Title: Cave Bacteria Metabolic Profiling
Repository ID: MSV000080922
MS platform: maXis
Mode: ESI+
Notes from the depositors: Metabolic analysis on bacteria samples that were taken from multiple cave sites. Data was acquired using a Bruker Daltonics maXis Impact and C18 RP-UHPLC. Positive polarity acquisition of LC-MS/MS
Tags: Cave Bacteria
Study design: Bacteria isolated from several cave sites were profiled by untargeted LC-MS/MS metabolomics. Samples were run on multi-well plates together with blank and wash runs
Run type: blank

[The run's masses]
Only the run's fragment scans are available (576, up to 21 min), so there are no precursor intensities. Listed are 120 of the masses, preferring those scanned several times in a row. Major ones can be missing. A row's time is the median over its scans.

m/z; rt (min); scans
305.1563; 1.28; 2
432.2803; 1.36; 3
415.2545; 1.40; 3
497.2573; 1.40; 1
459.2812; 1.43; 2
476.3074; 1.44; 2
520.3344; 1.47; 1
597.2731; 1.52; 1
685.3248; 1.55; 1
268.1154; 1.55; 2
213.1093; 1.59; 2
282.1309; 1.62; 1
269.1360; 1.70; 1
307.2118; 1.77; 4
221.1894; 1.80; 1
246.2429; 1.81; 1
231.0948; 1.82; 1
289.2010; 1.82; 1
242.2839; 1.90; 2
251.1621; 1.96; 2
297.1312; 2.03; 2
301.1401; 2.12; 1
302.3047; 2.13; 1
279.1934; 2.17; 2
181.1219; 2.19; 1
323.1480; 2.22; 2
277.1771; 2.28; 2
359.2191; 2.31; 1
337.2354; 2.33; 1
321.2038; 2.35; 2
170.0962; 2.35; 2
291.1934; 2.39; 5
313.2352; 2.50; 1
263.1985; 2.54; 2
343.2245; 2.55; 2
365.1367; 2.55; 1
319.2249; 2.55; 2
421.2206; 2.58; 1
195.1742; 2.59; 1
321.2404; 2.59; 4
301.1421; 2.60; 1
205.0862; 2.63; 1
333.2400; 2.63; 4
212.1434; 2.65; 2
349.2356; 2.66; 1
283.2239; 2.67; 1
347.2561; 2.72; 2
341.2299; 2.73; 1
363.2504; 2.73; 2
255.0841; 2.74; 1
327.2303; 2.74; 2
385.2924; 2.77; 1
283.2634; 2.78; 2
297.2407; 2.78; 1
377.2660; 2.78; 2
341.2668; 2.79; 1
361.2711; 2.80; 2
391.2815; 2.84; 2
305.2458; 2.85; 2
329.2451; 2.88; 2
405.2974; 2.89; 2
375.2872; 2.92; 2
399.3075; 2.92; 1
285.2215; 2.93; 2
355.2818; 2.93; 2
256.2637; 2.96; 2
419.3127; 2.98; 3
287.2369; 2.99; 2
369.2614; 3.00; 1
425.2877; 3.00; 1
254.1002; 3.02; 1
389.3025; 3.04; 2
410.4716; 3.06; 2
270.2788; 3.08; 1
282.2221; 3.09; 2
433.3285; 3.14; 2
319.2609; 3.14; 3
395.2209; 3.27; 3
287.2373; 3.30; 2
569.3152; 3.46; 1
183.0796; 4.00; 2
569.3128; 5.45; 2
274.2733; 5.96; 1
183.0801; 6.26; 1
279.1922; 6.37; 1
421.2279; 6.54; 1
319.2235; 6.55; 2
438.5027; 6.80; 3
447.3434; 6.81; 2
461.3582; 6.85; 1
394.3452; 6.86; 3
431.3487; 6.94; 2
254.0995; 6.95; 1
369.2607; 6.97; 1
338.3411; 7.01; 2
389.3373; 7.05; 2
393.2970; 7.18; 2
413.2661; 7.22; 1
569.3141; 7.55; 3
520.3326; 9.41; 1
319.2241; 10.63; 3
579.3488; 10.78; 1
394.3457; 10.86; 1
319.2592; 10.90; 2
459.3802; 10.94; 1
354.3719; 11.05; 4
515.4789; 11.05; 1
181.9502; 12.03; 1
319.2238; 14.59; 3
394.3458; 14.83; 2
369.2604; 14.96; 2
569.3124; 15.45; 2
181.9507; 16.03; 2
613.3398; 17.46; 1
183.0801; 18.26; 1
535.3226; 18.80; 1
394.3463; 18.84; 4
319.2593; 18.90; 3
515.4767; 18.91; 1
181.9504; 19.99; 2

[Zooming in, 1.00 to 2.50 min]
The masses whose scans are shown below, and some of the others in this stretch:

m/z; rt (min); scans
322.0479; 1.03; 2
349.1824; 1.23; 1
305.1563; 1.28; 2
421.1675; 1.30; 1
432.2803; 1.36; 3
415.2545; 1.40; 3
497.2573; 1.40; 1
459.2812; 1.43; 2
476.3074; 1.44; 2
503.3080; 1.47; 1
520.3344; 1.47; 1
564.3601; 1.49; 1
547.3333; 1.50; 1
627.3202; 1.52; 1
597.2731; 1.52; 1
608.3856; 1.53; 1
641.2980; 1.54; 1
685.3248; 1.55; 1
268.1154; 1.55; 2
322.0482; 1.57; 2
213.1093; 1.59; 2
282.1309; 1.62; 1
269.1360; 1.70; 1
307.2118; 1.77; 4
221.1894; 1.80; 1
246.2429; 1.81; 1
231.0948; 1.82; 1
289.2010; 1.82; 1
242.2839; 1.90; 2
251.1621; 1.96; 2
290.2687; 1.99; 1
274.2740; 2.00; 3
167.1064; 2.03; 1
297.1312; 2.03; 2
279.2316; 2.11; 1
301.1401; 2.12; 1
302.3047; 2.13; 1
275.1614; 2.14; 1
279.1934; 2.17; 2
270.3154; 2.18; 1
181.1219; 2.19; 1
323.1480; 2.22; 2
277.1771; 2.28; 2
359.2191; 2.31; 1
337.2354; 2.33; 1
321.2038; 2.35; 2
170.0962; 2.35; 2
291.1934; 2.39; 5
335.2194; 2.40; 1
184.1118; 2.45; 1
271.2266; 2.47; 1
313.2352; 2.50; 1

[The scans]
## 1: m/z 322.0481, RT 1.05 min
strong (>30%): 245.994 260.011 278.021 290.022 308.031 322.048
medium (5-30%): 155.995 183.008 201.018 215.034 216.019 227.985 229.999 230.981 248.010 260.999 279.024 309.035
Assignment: Precursor loses CH4O to 290.022. Tentative formulas, best first: C13H12N3O5S+, score 0.47. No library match.

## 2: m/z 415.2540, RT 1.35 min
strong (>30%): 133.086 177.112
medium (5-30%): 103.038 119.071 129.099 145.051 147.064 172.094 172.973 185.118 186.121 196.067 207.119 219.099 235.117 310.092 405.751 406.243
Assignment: Tentatively Nonaethylene glycol, OCCOCCOCCOCCOCCOCCOCCOCCOCCO (C18H38O10, [M+H]+).
Possible structures for C18H38O10 [M+H]+ (probability): 0.60 Nonaethylene glycol, OCCOCCOCCOCCOCCOCCOCCOCCOCCO; 0.40 other

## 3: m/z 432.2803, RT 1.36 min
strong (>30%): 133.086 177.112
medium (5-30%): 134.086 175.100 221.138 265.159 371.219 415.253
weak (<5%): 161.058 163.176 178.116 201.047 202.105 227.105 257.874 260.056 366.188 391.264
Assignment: Appears at about the same time as scan 2, and the two masses fit one molecule, C18H38O10, as [M+H]+ there and [M+NH4]+ here. Precursor loses NH3 to 415.253. [M+NH4]+ of C18H38O10, probably Nonaethylene glycol, OCCOCCOCCOCCOCCOCCOCCOCCOCCO. Class: Organooxygen compounds. This scan alone may not settle the call.
Possible structures for C18H38O10 [M+NH4]+ (probability): 0.86 Nonaethylene glycol, OCCOCCOCCOCCOCCOCCOCCOCCOCCO; 0.14 other

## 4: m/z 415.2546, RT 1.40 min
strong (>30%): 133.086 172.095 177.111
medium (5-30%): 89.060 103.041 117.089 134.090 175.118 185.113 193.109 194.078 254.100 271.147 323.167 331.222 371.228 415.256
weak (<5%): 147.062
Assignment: Elutes with scan 3, and the two masses fit one molecule, C18H38O10, as [M+NH4]+ there and [M+H]+ here. Assigned ions: 193.109 C8H17O5+, 177.111 C8H17O4+, 133.086 C6H13O3+, 117.089 C6H13O2+, 103.041 C4H7O3+, 89.060 C4H9O2+. [M+H]+ of C18H38O10, probably Nonaethylene glycol, OCCOCCOCCOCCOCCOCCOCCOCCOCCO.
Possible structures for C18H38O10 [M+H]+ (probability): 0.79 Nonaethylene glycol, OCCOCCOCCOCCOCCOCCOCCOCCOCCO; 0.21 other

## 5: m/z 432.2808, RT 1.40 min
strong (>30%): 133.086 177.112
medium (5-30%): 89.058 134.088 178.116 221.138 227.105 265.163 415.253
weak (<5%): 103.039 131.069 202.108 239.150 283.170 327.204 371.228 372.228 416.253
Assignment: Appears at about the same time as scan 2, and together they fit one molecule, C18H38O10, as [M+H]+ there and [M+NH4]+ here. Precursor loses NH3 to 415.253. [M+NH4]+ of C18H38O10, probably Nonaethylene glycol, OCCOCCOCCOCCOCCOCCOCCOCCOCCO. Class: Organooxygen compounds.
Possible structures for C18H38O10 [M+NH4]+ (probability): 0.88 Nonaethylene glycol, OCCOCCOCCOCCOCCOCCOCCOCCOCCO; 0.12 other

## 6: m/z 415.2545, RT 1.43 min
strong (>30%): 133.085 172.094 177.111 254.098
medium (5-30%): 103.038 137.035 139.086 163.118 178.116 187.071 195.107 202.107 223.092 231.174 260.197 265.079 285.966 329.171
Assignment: Comes out with scan 3, and the two masses fit one molecule, C18H38O10, as [M+NH4]+ there and [M+H]+ here. So this ion is probably C18H39O10+.

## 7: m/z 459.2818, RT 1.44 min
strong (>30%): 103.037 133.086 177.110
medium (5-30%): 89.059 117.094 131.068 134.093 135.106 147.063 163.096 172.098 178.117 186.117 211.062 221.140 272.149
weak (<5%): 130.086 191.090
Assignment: Assigned ions: 133.086 C6H13O3+, 103.037 C4H7O3+. [M+H]+ of C20H42O11, probably decaethylene glycol, OCCOCCOCCOCCOCCOCCOCCOCCOCCOCCO. Class: Organooxygen compounds.
Possible structures for C20H42O11 [M+H]+ (probability): 0.83 decaethylene glycol, OCCOCCOCCOCCOCCOCCOCCOCCOCCOCCO; 0.17 other

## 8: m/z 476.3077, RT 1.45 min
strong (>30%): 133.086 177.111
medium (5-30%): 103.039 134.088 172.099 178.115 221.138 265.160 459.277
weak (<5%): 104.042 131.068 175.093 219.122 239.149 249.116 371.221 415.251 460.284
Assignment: Elutes with scan 7, and the two masses fit one molecule, C20H42O11, as [M+H]+ there and [M+NH4]+ here. Peaks explained: 459.277 C20H43O11+, 221.138 C10H21O5+, 177.111 C8H17O4+, 133.086 C6H13O3+. [M+NH4]+ of C20H42O11, probably decaethylene glycol, OCCOCCOCCOCCOCCOCCOCCOCCOCCOCCO. Class: Organooxygen compounds.
Possible structures for C20H42O11 [M+NH4]+ (probability): 0.84 decaethylene glycol, OCCOCCOCCOCCOCCOCCOCCOCCOCCOCCO; 0.16 other

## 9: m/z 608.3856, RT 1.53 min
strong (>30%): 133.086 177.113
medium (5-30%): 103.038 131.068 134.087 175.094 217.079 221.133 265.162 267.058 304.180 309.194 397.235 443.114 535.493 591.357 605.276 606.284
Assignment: C26H54O14, seen as [M+NH4]+; assigned to HO-PEG13-OH, OCCOCCOCCOCCOCCOCCOCCOCCOCCOCCOCCOCCOCCO. Class: Organooxygen compounds.
Possible structures for C26H54O14 [M+NH4]+ (probability): 0.92 HO-PEG13-OH, OCCOCCOCCOCCOCCOCCOCCOCCOCCOCCOCCOCCOCCO; 0.08 other

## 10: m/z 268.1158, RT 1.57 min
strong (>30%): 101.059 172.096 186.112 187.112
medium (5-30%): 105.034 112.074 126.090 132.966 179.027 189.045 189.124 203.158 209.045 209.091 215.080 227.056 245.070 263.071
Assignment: Tentative formulas, best first: C13H18NO5+, score 0.19. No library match.

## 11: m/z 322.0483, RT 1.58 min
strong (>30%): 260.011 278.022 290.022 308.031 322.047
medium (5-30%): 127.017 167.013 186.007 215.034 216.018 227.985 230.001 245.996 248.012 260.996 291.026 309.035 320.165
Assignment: Precursor loses CH4O to 290.022. Tentative formulas, best first: C13H12N3O5S+, score 0.57. The first would be C13H11N3O5S as [M+H]+. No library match.

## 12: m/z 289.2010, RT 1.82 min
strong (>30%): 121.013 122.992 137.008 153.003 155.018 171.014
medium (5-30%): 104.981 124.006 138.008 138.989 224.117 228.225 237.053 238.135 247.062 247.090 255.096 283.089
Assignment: No formula scored well. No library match.

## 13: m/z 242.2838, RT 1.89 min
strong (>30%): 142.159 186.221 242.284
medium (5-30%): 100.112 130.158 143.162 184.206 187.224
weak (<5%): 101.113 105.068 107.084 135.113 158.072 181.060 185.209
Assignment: C16H36N, seen as [M]+; assigned to Tetrabutylammonium, CCCC[N+](CCCC)(CCCC)CCCC. Class: Organonitrogen compounds.
Possible structures for C16H36N [M]+ (probability): 0.95 Tetrabutylammonium, CCCC[N+](CCCC)(CCCC)CCCC; 0.05 other

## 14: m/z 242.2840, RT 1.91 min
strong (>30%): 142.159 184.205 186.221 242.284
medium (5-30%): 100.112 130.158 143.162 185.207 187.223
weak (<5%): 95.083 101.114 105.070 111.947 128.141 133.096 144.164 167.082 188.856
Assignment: C16H36N, seen as [M]+; assigned to Tetrabutylammonium, CCCC[N+](CCCC)(CCCC)CCCC. Class: Organonitrogen compounds.
Possible structures for C16H36N [M]+ (probability): 0.95 Tetrabutylammonium, CCCC[N+](CCCC)(CCCC)CCCC; 0.05 other

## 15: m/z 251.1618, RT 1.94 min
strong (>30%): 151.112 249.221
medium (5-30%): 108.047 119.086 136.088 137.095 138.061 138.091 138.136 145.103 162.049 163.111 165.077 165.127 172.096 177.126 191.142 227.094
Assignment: Precursor loses C2H4O2 to 191.142. No formula scored well. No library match.

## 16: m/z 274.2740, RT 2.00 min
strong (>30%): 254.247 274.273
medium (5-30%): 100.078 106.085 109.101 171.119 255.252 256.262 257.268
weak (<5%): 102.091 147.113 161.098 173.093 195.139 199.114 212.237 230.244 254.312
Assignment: Precursor loses H2O to 256.262. Peaks explained: 256.262 C16H34NO+, 212.237 C14H30N+, 109.101 C8H13+, 106.085 C4H12NO2+, 102.091 C5H12NO+, 100.078 C5H10NO+. Ion formula probably C16H36NO2+.

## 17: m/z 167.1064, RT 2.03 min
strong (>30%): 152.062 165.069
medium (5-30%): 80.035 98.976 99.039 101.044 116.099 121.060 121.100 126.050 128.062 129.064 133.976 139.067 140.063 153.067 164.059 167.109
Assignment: Precursor loses CH2O2 to 121.100. Ion formula probably C10H15O2+. Much of the strong signal is not assigned to this ion.

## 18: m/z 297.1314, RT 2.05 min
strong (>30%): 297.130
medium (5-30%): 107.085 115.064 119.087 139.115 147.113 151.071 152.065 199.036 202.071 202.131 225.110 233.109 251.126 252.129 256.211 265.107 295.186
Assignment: Precursor loses CH4O to 265.107, CH2O2 to 251.126, C6H10O4 to 151.071. No formula scored well. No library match.

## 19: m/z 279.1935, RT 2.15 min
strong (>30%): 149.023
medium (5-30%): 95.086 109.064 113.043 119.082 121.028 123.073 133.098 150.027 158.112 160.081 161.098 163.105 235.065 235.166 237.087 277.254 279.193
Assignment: Tentative formulas, best first: C17H27O3+, score 0.21. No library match.

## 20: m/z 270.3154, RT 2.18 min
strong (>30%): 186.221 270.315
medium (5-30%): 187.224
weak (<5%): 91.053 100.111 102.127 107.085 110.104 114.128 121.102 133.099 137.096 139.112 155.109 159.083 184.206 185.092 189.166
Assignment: Composition C18H40N+; not identified further. Class: Organonitrogen compounds.

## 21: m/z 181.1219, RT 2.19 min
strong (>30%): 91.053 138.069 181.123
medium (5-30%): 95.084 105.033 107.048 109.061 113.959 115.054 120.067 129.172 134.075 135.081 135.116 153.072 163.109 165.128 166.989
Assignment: Precursor loses CH2O2 to 135.116, C2H6O to 135.081. Fragment formulas: 135.116 C10H15+, 135.081 C9H11O+, 115.054 C9H7+, 107.048 C7H7O+, 95.084 C7H11+, 91.053 C7H7+. Composition C11H17O2+; not identified further.

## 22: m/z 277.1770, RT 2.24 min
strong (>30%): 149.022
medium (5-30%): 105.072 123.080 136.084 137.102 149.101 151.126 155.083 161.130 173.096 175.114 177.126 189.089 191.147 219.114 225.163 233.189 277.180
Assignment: Tentative formulas, best first: C17H25O3+, score 0.12. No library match.

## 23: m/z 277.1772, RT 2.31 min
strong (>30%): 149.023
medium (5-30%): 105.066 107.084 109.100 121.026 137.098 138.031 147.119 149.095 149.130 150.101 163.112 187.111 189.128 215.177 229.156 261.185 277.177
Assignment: Ion formula probably C17H25O3+. This spectrum alone may not be enough to confirm it.

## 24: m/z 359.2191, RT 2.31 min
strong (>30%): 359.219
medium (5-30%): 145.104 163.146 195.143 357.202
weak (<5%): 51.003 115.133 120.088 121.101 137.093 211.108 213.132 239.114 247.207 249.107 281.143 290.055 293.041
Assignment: Ion formula probably C20H32NaO4+.

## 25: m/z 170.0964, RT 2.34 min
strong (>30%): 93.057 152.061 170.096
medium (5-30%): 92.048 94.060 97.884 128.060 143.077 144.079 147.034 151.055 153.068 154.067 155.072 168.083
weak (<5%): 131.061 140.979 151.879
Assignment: Composition C12H12N+; not identified further.

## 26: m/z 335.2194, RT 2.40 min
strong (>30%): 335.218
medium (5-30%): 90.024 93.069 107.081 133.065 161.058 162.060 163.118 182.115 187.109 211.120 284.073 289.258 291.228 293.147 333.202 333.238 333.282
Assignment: Precursor loses CO2 to 291.228. Fragment formulas: 291.228 C17H32NaO2+, 187.109 C11H16NaO+, 161.058 C8H10NaO2+, 133.065 C9H9O+. Ion formula probably C18H32NaO4+.

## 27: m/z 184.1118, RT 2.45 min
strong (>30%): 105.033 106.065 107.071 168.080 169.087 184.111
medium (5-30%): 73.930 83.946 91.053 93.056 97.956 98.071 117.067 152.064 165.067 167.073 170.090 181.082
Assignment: C13H14N+; most likely C13H13N as [M+H]+. No structure assigned. Class: Pyridines and derivatives.
Possible structures for C13H13N [M+H]+ (probability): 0.29 3-Methyl-N-phenylaniline, Cc1cccc(Nc2ccccc2)c1; 0.05 N-Methyldiphenylamine, CN(c1ccccc1)c1ccccc1; 0.05 4-methyl-N-phenylaniline, Cc1ccc(Nc2ccccc2)cc1; 0.61 other

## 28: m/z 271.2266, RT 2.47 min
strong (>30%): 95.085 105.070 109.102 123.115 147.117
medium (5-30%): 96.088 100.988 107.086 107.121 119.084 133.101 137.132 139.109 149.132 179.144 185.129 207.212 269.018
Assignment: Precursor loses CH2O2 + H2O to 207.212. Assigned product ions: 147.117 C11H15+, 123.115 C9H15+, 109.102 C8H13+, 107.086 C8H11+, 105.070 C8H9+, 95.085 C7H11+. Ion formula probably C16H31O3+.
Possible structures for C16H30O3 [M+H]+ (probability): 0.14 CC1(O)CCC2C(C)(C)C(O)CCC2(C)C1CCO; 0.86 other

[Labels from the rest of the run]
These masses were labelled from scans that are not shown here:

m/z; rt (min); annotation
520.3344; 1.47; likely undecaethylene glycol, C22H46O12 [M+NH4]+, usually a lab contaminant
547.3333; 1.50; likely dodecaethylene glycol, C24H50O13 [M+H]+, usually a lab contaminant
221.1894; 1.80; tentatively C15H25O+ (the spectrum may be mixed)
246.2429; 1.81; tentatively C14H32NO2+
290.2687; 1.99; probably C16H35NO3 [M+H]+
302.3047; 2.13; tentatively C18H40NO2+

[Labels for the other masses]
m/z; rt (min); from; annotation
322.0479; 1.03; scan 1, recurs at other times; unlabelled (perhaps background, or a peak's tail)
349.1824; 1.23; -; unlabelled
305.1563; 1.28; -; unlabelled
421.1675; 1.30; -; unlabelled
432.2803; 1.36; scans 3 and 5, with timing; probably [M+NH4]+ of the molecule that gives 415.2545 (likely Nonaethylene glycol), usually a lab contaminant
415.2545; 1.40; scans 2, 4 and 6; likely Nonaethylene glycol, C18H38O10 [M+H]+, usually a lab contaminant
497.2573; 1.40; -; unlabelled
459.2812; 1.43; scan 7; likely decaethylene glycol, C20H42O11 [M+H]+, usually a lab contaminant
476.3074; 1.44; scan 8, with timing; probably [M+NH4]+ of the molecule that gives 459.2812 (likely decaethylene glycol), usually a lab contaminant
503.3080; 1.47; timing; probably [M+H]+ of the molecule that gives 520.3344 (likely undecaethylene glycol), usually a lab contaminant
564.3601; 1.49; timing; probably [M+NH4]+ of the molecule that gives 547.3333 (likely dodecaethylene glycol), usually a lab contaminant
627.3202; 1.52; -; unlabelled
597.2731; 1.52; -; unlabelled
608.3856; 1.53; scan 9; HO-PEG13-OH, C26H54O14 [M+NH4]+, usually a lab contaminant
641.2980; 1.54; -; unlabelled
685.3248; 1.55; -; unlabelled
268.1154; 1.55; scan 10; unlabelled
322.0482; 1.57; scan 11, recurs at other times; unlabelled (perhaps background, or a peak's tail)
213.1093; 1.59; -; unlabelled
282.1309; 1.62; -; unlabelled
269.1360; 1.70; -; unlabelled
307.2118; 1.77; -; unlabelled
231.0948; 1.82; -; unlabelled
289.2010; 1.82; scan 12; unlabelled
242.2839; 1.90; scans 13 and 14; Tetrabutylammonium, C16H36N [M]+, usually a lab contaminant
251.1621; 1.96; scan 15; unlabelled
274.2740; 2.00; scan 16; tentatively C16H36NO2+
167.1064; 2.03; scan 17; tentatively C10H15O2+ (the spectrum may be mixed)
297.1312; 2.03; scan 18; unlabelled
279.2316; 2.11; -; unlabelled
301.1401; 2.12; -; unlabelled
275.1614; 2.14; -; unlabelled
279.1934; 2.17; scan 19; unlabelled
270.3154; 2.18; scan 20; C18H40N+
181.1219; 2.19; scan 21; probably C11H17O2+
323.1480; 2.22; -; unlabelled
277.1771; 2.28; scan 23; tentatively C17H25O3+
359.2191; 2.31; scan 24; tentatively C20H32NaO4+
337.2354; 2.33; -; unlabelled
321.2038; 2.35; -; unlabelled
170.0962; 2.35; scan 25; C12H12N+
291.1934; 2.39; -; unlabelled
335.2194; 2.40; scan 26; tentatively C18H32NaO4+
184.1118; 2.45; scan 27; probably C13H13N [M+H]+
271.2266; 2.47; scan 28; tentatively C16H31O3+
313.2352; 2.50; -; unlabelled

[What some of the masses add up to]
- At 1.40 min, 2 masses probably come from one molecule, likely Nonaethylene glycol (C18H38O10), usually a lab contaminant: 415.2545 [M+H]+ and 432.2803 [M+NH4]+.
- At 1.43 min, 2 masses probably come from one molecule, likely decaethylene glycol (C20H42O11), usually a lab contaminant: 459.2812 [M+H]+ and 476.3074 [M+NH4]+.
- At 1.47 min, 2 masses probably come from one molecule, likely undecaethylene glycol (C22H46O12), usually a lab contaminant: 520.3344 [M+NH4]+ and 503.3080 [M+H]+.
- At 1.50 min, 2 masses probably come from one molecule, likely dodecaethylene glycol (C24H50O13), usually a lab contaminant: 547.3333 [M+H]+ and 564.3601 [M+NH4]+.